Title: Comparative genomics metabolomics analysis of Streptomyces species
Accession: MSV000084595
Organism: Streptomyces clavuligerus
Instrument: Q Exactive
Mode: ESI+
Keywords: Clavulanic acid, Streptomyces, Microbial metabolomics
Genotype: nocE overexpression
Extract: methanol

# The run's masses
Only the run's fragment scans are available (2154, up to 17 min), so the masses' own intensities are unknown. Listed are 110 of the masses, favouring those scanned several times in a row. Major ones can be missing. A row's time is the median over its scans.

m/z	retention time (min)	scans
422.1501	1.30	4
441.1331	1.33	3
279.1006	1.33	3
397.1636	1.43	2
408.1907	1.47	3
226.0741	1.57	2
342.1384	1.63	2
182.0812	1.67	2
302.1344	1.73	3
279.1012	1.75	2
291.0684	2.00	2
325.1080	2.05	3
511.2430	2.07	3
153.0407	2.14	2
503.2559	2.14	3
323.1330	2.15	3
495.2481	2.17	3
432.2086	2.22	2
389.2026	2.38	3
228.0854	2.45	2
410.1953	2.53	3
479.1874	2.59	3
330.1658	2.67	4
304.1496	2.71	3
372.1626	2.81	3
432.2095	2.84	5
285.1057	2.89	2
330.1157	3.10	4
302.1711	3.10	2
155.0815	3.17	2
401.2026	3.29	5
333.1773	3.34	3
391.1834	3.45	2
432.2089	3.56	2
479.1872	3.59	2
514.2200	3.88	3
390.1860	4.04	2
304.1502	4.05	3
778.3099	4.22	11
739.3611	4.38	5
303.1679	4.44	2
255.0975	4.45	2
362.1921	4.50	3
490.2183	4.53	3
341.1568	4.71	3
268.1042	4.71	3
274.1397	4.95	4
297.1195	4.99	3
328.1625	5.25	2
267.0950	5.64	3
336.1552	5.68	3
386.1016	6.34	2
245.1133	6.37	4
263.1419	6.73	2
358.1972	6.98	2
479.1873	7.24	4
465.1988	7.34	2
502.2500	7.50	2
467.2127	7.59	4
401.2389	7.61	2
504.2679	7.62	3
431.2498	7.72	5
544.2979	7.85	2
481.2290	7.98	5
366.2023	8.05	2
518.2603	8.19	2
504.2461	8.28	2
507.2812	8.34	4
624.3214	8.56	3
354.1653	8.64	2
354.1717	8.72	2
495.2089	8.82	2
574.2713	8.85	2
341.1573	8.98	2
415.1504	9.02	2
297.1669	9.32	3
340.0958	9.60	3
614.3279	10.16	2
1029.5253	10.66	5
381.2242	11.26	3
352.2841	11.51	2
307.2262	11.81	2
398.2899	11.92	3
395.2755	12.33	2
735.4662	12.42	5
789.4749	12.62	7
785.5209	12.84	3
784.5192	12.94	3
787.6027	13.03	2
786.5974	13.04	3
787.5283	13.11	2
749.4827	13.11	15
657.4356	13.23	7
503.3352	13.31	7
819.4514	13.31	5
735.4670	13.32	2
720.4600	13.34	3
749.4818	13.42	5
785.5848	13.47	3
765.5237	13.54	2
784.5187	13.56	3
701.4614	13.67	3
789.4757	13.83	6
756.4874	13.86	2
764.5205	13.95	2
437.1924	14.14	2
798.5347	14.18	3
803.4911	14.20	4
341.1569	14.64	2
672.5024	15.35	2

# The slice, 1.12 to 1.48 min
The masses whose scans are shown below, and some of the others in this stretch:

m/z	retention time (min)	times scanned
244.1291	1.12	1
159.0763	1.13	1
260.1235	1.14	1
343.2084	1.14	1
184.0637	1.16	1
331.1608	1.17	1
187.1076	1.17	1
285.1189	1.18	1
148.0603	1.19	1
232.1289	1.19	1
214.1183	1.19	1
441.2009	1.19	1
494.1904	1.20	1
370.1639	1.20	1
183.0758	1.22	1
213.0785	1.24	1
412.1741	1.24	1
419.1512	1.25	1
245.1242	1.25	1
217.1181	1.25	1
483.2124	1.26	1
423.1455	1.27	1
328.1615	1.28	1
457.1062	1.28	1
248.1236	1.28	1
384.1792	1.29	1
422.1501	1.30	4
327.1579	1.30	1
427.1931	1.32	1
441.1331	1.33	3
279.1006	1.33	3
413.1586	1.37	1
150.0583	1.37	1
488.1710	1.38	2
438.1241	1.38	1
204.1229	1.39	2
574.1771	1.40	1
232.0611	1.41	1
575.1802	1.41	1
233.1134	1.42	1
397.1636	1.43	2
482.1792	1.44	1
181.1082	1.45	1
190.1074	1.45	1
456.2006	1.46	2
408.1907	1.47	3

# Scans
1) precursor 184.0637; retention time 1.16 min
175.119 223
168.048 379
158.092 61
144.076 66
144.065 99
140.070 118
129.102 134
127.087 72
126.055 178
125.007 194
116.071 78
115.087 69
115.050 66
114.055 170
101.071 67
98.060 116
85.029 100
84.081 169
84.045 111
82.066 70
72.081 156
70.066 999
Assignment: Ion formula probably C5H14NO4S+. Another ion of the same compound would help confirm this.
Peaks: 116.071 C5H10NO2+; 114.055 C5H8NO2+; 98.060 C5H8NO+; 85.029 C4H5O2+; 84.081 C5H10N+; 84.045 C4H6NO+; 82.066 C5H8N+; 72.081 C4H10N+; 70.066 C4H8N+

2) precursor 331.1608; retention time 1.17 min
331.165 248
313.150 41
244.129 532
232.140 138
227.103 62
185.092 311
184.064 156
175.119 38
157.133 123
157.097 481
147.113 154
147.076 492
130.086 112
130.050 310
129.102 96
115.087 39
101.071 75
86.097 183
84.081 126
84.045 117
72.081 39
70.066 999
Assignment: C13H23N4O6+; most likely C13H22N4O6 as [M+H]+. No structure assigned.
Peaks: 331.165 C13H23N4O6+ (precursor); 313.150 C13H21N4O5+ (H2O lost); 244.129 C10H18N3O4+ (C3H5NO2 lost); 227.103 C10H15N2O4+; 185.092 C8H13N2O3+; 184.064 C11H8N2O+•; 157.133 C8H17N2O+; 157.097 C7H13N2O2+; 147.113 C6H15N2O2+; 147.076 C5H11N2O3+; 130.086 C6H12NO2+; 130.050 C5H8NO3+; 129.102 C6H13N2O+; 101.071 C4H9N2O+; 86.097 C5H12N+; 84.081 C5H10N+; 84.045 C4H6NO+; 70.066 C4H8N+
Candidates for C13H22N4O6 [M+H]+, with the chance of each: Ser-Pro-Gln, NC(=O)CCC(NC(=O)C1CCCN1C(=O)C(N)CO)C(=O)O, p=49%; none of these, p=51%

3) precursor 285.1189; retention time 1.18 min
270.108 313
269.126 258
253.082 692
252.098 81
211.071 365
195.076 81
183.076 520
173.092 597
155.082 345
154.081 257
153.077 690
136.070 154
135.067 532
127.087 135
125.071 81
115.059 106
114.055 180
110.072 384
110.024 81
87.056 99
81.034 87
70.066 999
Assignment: C11H17N4O5+; most likely C11H16N4O5 as [M+H]+. No structure assigned.
Peaks: 211.071 C9H11N2O4+ (C2H6N2O lost); 195.076 C9H11N2O3+ (C2H6N2O2 lost); 183.076 C8H11N2O3+; 173.092 C7H13N2O3+; 155.082 C7H11N2O2+; 153.077 C6H9N4O+; 135.067 C6H7N4+; 127.087 C6H11N2O+; 125.071 C6H9N2O+; 114.055 C5H8NO2+; 110.072 C5H8N3+; 110.024 C5H4NO2+; 87.056 C3H7N2O+; 81.034 C5H5O+; 70.066 C4H8N+
Candidates for C11H16N4O5 [M+H]+, with the chance of each: coformycin, OCC1OC(n2cnc3c2NC=NCC3O)C(O)C1O, p=24%; none of these, p=76%

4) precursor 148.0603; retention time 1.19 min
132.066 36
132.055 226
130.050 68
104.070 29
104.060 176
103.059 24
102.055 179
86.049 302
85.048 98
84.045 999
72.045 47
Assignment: Likely glutamic acid, NC(CCC(=O)O)C(=O)O (C5H9NO4, [M+H]+).
Peaks: 130.050 C5H8NO3+ (H2O lost); 102.055 C4H8NO2+ (CH2O2 lost); 84.045 C4H6NO+ (CH2O2 + H2O lost); 72.045 C3H6NO+ (C2H4O3 lost)
Candidates for C5H9NO4 [M+H]+, with the chance of each: glutamic acid, NC(CCC(=O)O)C(=O)O, p=83%; none of these, p=17%

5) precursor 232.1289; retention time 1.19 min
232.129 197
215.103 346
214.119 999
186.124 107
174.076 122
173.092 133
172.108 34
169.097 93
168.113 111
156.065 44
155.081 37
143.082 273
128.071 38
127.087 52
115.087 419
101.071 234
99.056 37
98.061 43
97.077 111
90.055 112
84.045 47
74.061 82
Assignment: Ion formula C9H18N3O4+; adduct and structure open.
Peaks: 232.129 C9H18N3O4+ (precursor); 215.103 C9H15N2O4+ (NH3 lost); 214.119 C9H16N3O3+ (H2O lost); 186.124 C8H16N3O2+ (CH2O2 lost); 174.076 C7H12NO4+ (C2H6N2 lost); 173.092 C7H13N2O3+ (C2H5NO lost); 169.097 C8H13N2O2+ (CH5NO2 lost); 168.113 C8H14N3O+ (CH2O2 + H2O lost); 156.065 C7H10NO3+ (C2H8N2O lost); 143.082 C6H11N2O2+ (C3H7NO2 lost); 127.087 C6H11N2O+; 115.087 C5H11N2O+; 101.071 C4H9N2O+; 98.061 C5H8NO+; 97.077 C5H9N2+; 90.055 C3H8NO2+; 84.045 C4H6NO+; 74.061 C3H8NO+

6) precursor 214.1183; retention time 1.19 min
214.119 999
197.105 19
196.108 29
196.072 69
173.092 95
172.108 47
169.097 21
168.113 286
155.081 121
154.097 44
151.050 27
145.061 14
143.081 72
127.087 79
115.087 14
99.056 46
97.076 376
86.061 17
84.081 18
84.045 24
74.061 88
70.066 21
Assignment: Ion formula C9H16N3O3+; adduct and structure open.
Peaks: 214.119 C9H16N3O3+ (precursor); 196.108 C9H14N3O2+ (H2O lost); 173.092 C7H13N2O3+ (C2H3N lost); 172.108 C7H14N3O2+ (C2H2O lost); 169.097 C8H13N2O2+ (CH3NO lost); 168.113 C8H14N3O+ (CH2O2 lost); 155.081 C7H11N2O2+ (C2H5NO lost); 154.097 C7H12N3O+ (C2H4O2 lost); 151.050 C7H7N2O2+; 143.081 C6H11N2O2+ (C3H5NO lost); 127.087 C6H11N2O+ (C3H5NO2 lost); 99.056 C4H7N2O+; 97.076 C5H9N2+; 86.061 C4H8NO+; 84.081 C5H10N+; 84.045 C4H6NO+; 74.061 C3H8NO+; 70.066 C4H8N+

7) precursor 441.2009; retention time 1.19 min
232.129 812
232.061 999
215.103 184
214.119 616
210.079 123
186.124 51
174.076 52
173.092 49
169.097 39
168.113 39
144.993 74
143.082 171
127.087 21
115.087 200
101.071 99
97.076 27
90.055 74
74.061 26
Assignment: By mass alone: 143.082 C6H11N2O2+, 115.087 C5H11N2O+, 101.071 C4H9N2O+, 90.055 C3H8NO2+.

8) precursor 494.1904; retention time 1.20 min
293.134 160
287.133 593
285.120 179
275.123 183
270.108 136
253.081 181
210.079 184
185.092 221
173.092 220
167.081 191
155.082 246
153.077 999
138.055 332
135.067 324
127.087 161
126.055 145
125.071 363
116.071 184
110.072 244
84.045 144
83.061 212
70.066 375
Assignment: By mass alone: 173.092 C7H13N2O3+, 155.082 C7H11N2O2+, 153.077 C6H9N4O+, 138.055 C7H8NO2+, 135.067 C6H7N4+, 127.087 C6H11N2O+, 126.055 C6H8NO2+, 125.071 C6H9N2O+, 116.071 C5H10NO2+, 110.072 C5H8N3+, 84.045 C4H6NO+, 83.061 C4H7N2+, 70.066 C4H8N+. Possible markers: 110.072 (histidine immonium), 70.066 (proline immonium).

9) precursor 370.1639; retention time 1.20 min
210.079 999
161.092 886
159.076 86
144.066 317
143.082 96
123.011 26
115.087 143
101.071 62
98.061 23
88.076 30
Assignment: By mass alone: 161.092 C6H13N2O3+, 159.076 C6H11N2O3+, 144.066 C6H10NO3+, 143.082 C6H11N2O2+, 115.087 C5H11N2O+, 101.071 C4H9N2O+.

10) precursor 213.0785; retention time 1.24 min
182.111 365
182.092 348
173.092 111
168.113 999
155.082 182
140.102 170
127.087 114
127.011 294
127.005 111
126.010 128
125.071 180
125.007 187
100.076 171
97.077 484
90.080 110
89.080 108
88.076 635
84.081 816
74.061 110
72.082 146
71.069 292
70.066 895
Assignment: By mass alone: 127.087 C6H11N2O+, 125.071 C6H9N2O+, 100.076 C5H10NO+, 97.077 C5H9N2+, 84.081 C5H10N+, 74.061 C3H8NO+, 70.066 C4H8N+. Possible markers: 84.081 (lysine or pipecolate immonium), 70.066 (proline immonium).

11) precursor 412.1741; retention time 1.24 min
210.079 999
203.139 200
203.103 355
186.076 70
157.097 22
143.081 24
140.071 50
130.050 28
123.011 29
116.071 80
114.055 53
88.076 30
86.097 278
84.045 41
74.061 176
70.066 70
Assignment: By mass alone: 116.071 C5H10NO2+, 114.055 C5H8NO2+, 86.097 C5H12N+, 74.061 C3H8NO+, 70.066 C4H8N+. Possible markers: 86.097 (leucine or isoleucine immonium).

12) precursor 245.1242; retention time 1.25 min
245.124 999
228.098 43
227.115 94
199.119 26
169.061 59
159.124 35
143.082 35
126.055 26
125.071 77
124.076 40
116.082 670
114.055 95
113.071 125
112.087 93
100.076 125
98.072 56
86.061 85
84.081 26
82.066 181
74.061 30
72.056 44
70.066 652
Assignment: Ion formula C9H17N4O4+; adduct and structure open.
Peaks: 245.124 C9H17N4O4+ (precursor); 228.098 C9H14N3O4+ (NH3 lost); 227.115 C9H15N4O3+ (H2O lost); 169.061 C7H9N2O3+ (C2H8N2O lost); 159.124 C6H15N4O+ (C3H2O3 lost); 143.082 C6H11N2O2+; 125.071 C6H9N2O+; 124.076 C7H10NO+; 116.082 C4H10N3O+; 114.055 C5H8NO2+; 113.071 C5H9N2O+; 112.087 C5H10N3+; 100.076 C5H10NO+; 98.072 C4H8N3+; 86.061 C4H8NO+; 82.066 C5H8N+; 74.061 C3H8NO+; 70.066 C4H8N+
Candidates for C9H16N4O4 [M+H]+, with the chance of each: N=C(N)NCCC(O)C(C(=O)O)N1CCC1=O, p=11%; none of these, p=89%

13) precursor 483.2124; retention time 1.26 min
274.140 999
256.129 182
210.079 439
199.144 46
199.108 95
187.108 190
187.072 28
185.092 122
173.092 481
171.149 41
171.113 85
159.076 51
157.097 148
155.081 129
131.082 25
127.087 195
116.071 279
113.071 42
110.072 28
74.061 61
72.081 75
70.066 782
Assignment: By mass alone: 173.092 C7H13N2O3+, 171.113 C8H15N2O2+, 159.076 C6H11N2O3+, 157.097 C7H13N2O2+, 155.081 C7H11N2O2+, 127.087 C6H11N2O+, 116.071 C5H10NO2+, 74.061 C3H8NO+, 72.081 C4H10N+, 70.066 C4H8N+. Possible markers: 70.066 (proline immonium).

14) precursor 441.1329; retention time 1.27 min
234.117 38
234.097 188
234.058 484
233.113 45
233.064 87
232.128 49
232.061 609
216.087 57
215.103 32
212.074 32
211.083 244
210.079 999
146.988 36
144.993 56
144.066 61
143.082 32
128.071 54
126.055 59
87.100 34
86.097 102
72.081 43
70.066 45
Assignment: Ion formula probably C14H30N2NaO8S2+.
Peaks: 234.097 C9H16NO6+; 210.079 C7H16NO4S+; 144.993 C3H6NaO3S+; 144.066 C6H10NO3+; 128.071 C6H10NO2+; 126.055 C6H8NO2+; 86.097 C5H12N+; 72.081 C4H10N+; 70.066 C4H8N+

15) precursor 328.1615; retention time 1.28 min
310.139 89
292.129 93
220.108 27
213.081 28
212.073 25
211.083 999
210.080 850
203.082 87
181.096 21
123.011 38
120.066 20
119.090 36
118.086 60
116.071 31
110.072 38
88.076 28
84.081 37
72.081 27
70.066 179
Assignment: By mass alone: 118.086 C5H12NO2+, 70.066 C4H8N+. Possible markers: 70.066 (proline immonium).

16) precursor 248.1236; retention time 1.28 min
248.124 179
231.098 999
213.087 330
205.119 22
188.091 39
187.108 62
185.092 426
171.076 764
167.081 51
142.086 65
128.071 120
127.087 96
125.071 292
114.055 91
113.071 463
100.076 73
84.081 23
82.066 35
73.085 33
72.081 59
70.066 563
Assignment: Tentatively CC(NC(CCCNC(N)=O)C(=O)O)C(=O)O or a related isomer (C9H17N3O5, [M+H]+). Class: Carboxylic acids and derivatives.
Peaks: 248.124 C9H18N3O5+ (precursor); 231.098 C9H15N2O5+ (NH3 lost); 213.087 C9H13N2O4+ (H2O + NH3 lost); 187.108 C8H15N2O3+ (CH3NO2 lost); 185.092 C8H13N2O3+ (CH5NO2 lost); 171.076 C7H11N2O3+ (C2H7NO2 lost); 167.081 C8H11N2O2+; 142.086 C7H12NO2+; 128.071 C6H10NO2+; 127.087 C6H11N2O+; 125.071 C6H9N2O+; 114.055 C5H8NO2+; 113.071 C5H9N2O+; 100.076 C5H10NO+; 72.081 C4H10N+; 70.066 C4H8N+

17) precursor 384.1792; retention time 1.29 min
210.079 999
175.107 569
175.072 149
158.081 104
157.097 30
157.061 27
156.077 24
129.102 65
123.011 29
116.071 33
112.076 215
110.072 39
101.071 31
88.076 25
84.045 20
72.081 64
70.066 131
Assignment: By mass alone: 158.081 C7H12NO3+, 129.102 C6H13N2O+, 112.076 C6H10NO+, 72.081 C4H10N+, 70.066 C4H8N+.

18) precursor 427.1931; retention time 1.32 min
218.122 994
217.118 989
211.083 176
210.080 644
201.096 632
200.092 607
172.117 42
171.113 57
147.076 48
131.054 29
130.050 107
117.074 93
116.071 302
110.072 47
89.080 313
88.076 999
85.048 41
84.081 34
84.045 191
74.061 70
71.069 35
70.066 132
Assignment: By mass alone: 171.113 C8H15N2O2+, 130.050 C5H8NO3+, 116.071 C5H10NO2+, 88.076 C4H10NO+, 84.045 C4H6NO+, 74.061 C3H8NO+, 70.066 C4H8N+. Possible markers: 84.045 (glutamate or glutamine fragment).

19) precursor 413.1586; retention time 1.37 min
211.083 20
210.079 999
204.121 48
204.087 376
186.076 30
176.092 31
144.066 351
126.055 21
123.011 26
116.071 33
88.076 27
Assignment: Neutral losses: C8H13NO5 to 210.079. By mass alone: 144.066 C6H10NO3+. Candidate ion formulas, none certain: C15H29N2O9S+ 0.16.

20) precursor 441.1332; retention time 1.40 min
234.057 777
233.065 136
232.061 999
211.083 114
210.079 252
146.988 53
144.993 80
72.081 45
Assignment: Ion formula probably C14H30N2NaO8S2+.
Peaks: 210.079 C7H16NO4S+; 144.993 C3H6NaO3S+; 72.081 C4H10N+

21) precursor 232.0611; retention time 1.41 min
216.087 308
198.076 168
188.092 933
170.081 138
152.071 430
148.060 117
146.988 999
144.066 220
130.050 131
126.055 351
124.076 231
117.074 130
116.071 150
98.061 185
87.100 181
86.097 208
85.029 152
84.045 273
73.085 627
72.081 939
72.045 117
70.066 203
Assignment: Tentatively 3[N-Morpholino]propane sulfonic acid, O=S(=O)(O)CCCN1CCOCC1 or a related isomer (C7H15NO4S, [M+Na]+). Another ion of the same compound would help confirm this.
Peaks: 148.060 C5H10NO4+ (C2H5NaS lost); 144.066 C6H10NO3+; 130.050 C5H8NO3+; 126.055 C6H8NO2+; 124.076 C7H10NO+; 117.074 C6H13S+; 116.071 C5H10NO2+; 98.061 C5H8NO+; 86.097 C5H12N+; 85.029 C4H5O2+; 84.045 C4H6NO+; 72.081 C4H10N+; 72.045 C3H6NO+; 70.066 C4H8N+

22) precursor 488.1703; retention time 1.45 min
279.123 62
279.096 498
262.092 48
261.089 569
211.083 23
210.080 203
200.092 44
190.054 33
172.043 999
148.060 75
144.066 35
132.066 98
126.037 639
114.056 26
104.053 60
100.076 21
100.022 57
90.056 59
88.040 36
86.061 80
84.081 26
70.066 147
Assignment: By mass alone: 132.066 C5H10NO3+, 90.056 C3H8NO2+, 86.061 C4H8NO+.

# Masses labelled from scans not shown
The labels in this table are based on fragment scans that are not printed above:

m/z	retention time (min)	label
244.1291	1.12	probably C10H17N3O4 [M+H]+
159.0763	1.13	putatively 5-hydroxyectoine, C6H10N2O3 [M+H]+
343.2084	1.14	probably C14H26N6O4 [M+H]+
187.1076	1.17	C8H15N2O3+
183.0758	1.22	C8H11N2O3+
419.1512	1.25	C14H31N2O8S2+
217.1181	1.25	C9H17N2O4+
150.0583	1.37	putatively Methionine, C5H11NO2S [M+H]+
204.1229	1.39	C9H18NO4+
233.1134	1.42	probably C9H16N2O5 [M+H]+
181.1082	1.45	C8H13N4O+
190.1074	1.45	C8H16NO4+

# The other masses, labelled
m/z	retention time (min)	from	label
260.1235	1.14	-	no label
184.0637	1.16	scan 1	tentatively C5H14NO4S+
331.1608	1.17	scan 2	probably C13H22N4O6 [M+H]+
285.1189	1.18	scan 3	probably C11H16N4O5 [M+H]+
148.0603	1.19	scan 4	likely glutamic acid, C5H9NO4 [M+H]+
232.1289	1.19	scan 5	C9H18N3O4+
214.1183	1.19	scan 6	C9H16N3O3+
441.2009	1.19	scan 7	no label
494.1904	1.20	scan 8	no label
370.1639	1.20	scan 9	no label
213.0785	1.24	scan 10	no label
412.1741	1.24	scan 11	no label
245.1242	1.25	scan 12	C9H17N4O4+
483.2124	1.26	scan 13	no label
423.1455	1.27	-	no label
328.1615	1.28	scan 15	no label
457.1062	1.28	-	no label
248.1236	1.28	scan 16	tentatively CC(NC(CCCNC(N)=O)C(=O)O)C(=O)O or an isomer, C9H17N3O5 [M+H]+
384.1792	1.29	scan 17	no label
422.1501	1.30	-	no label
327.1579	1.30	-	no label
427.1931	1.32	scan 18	no label
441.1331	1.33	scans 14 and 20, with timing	probably [2M+Na]+ of the molecule that gives 232.0611 (tentatively 3[N-Morpholino]propane sulfonic acid or an isomer), usually a lab contaminant
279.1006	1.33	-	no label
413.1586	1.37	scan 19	no label
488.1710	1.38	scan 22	no label
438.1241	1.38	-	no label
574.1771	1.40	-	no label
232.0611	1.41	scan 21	tentatively 3[N-Morpholino]propane sulfonic acid or an isomer, C7H15NO4S [M+Na]+, usually a lab contaminant
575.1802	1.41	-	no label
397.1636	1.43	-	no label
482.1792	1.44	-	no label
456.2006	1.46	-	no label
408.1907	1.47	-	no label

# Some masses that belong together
- At 1.41 min, 2 masses probably come from one molecule, tentatively 3[N-Morpholino]propane sulfonic acid or an isomer (C7H15NO4S), usually a lab contaminant: 232.0611 [M+Na]+ and 441.1331 [2M+Na]+.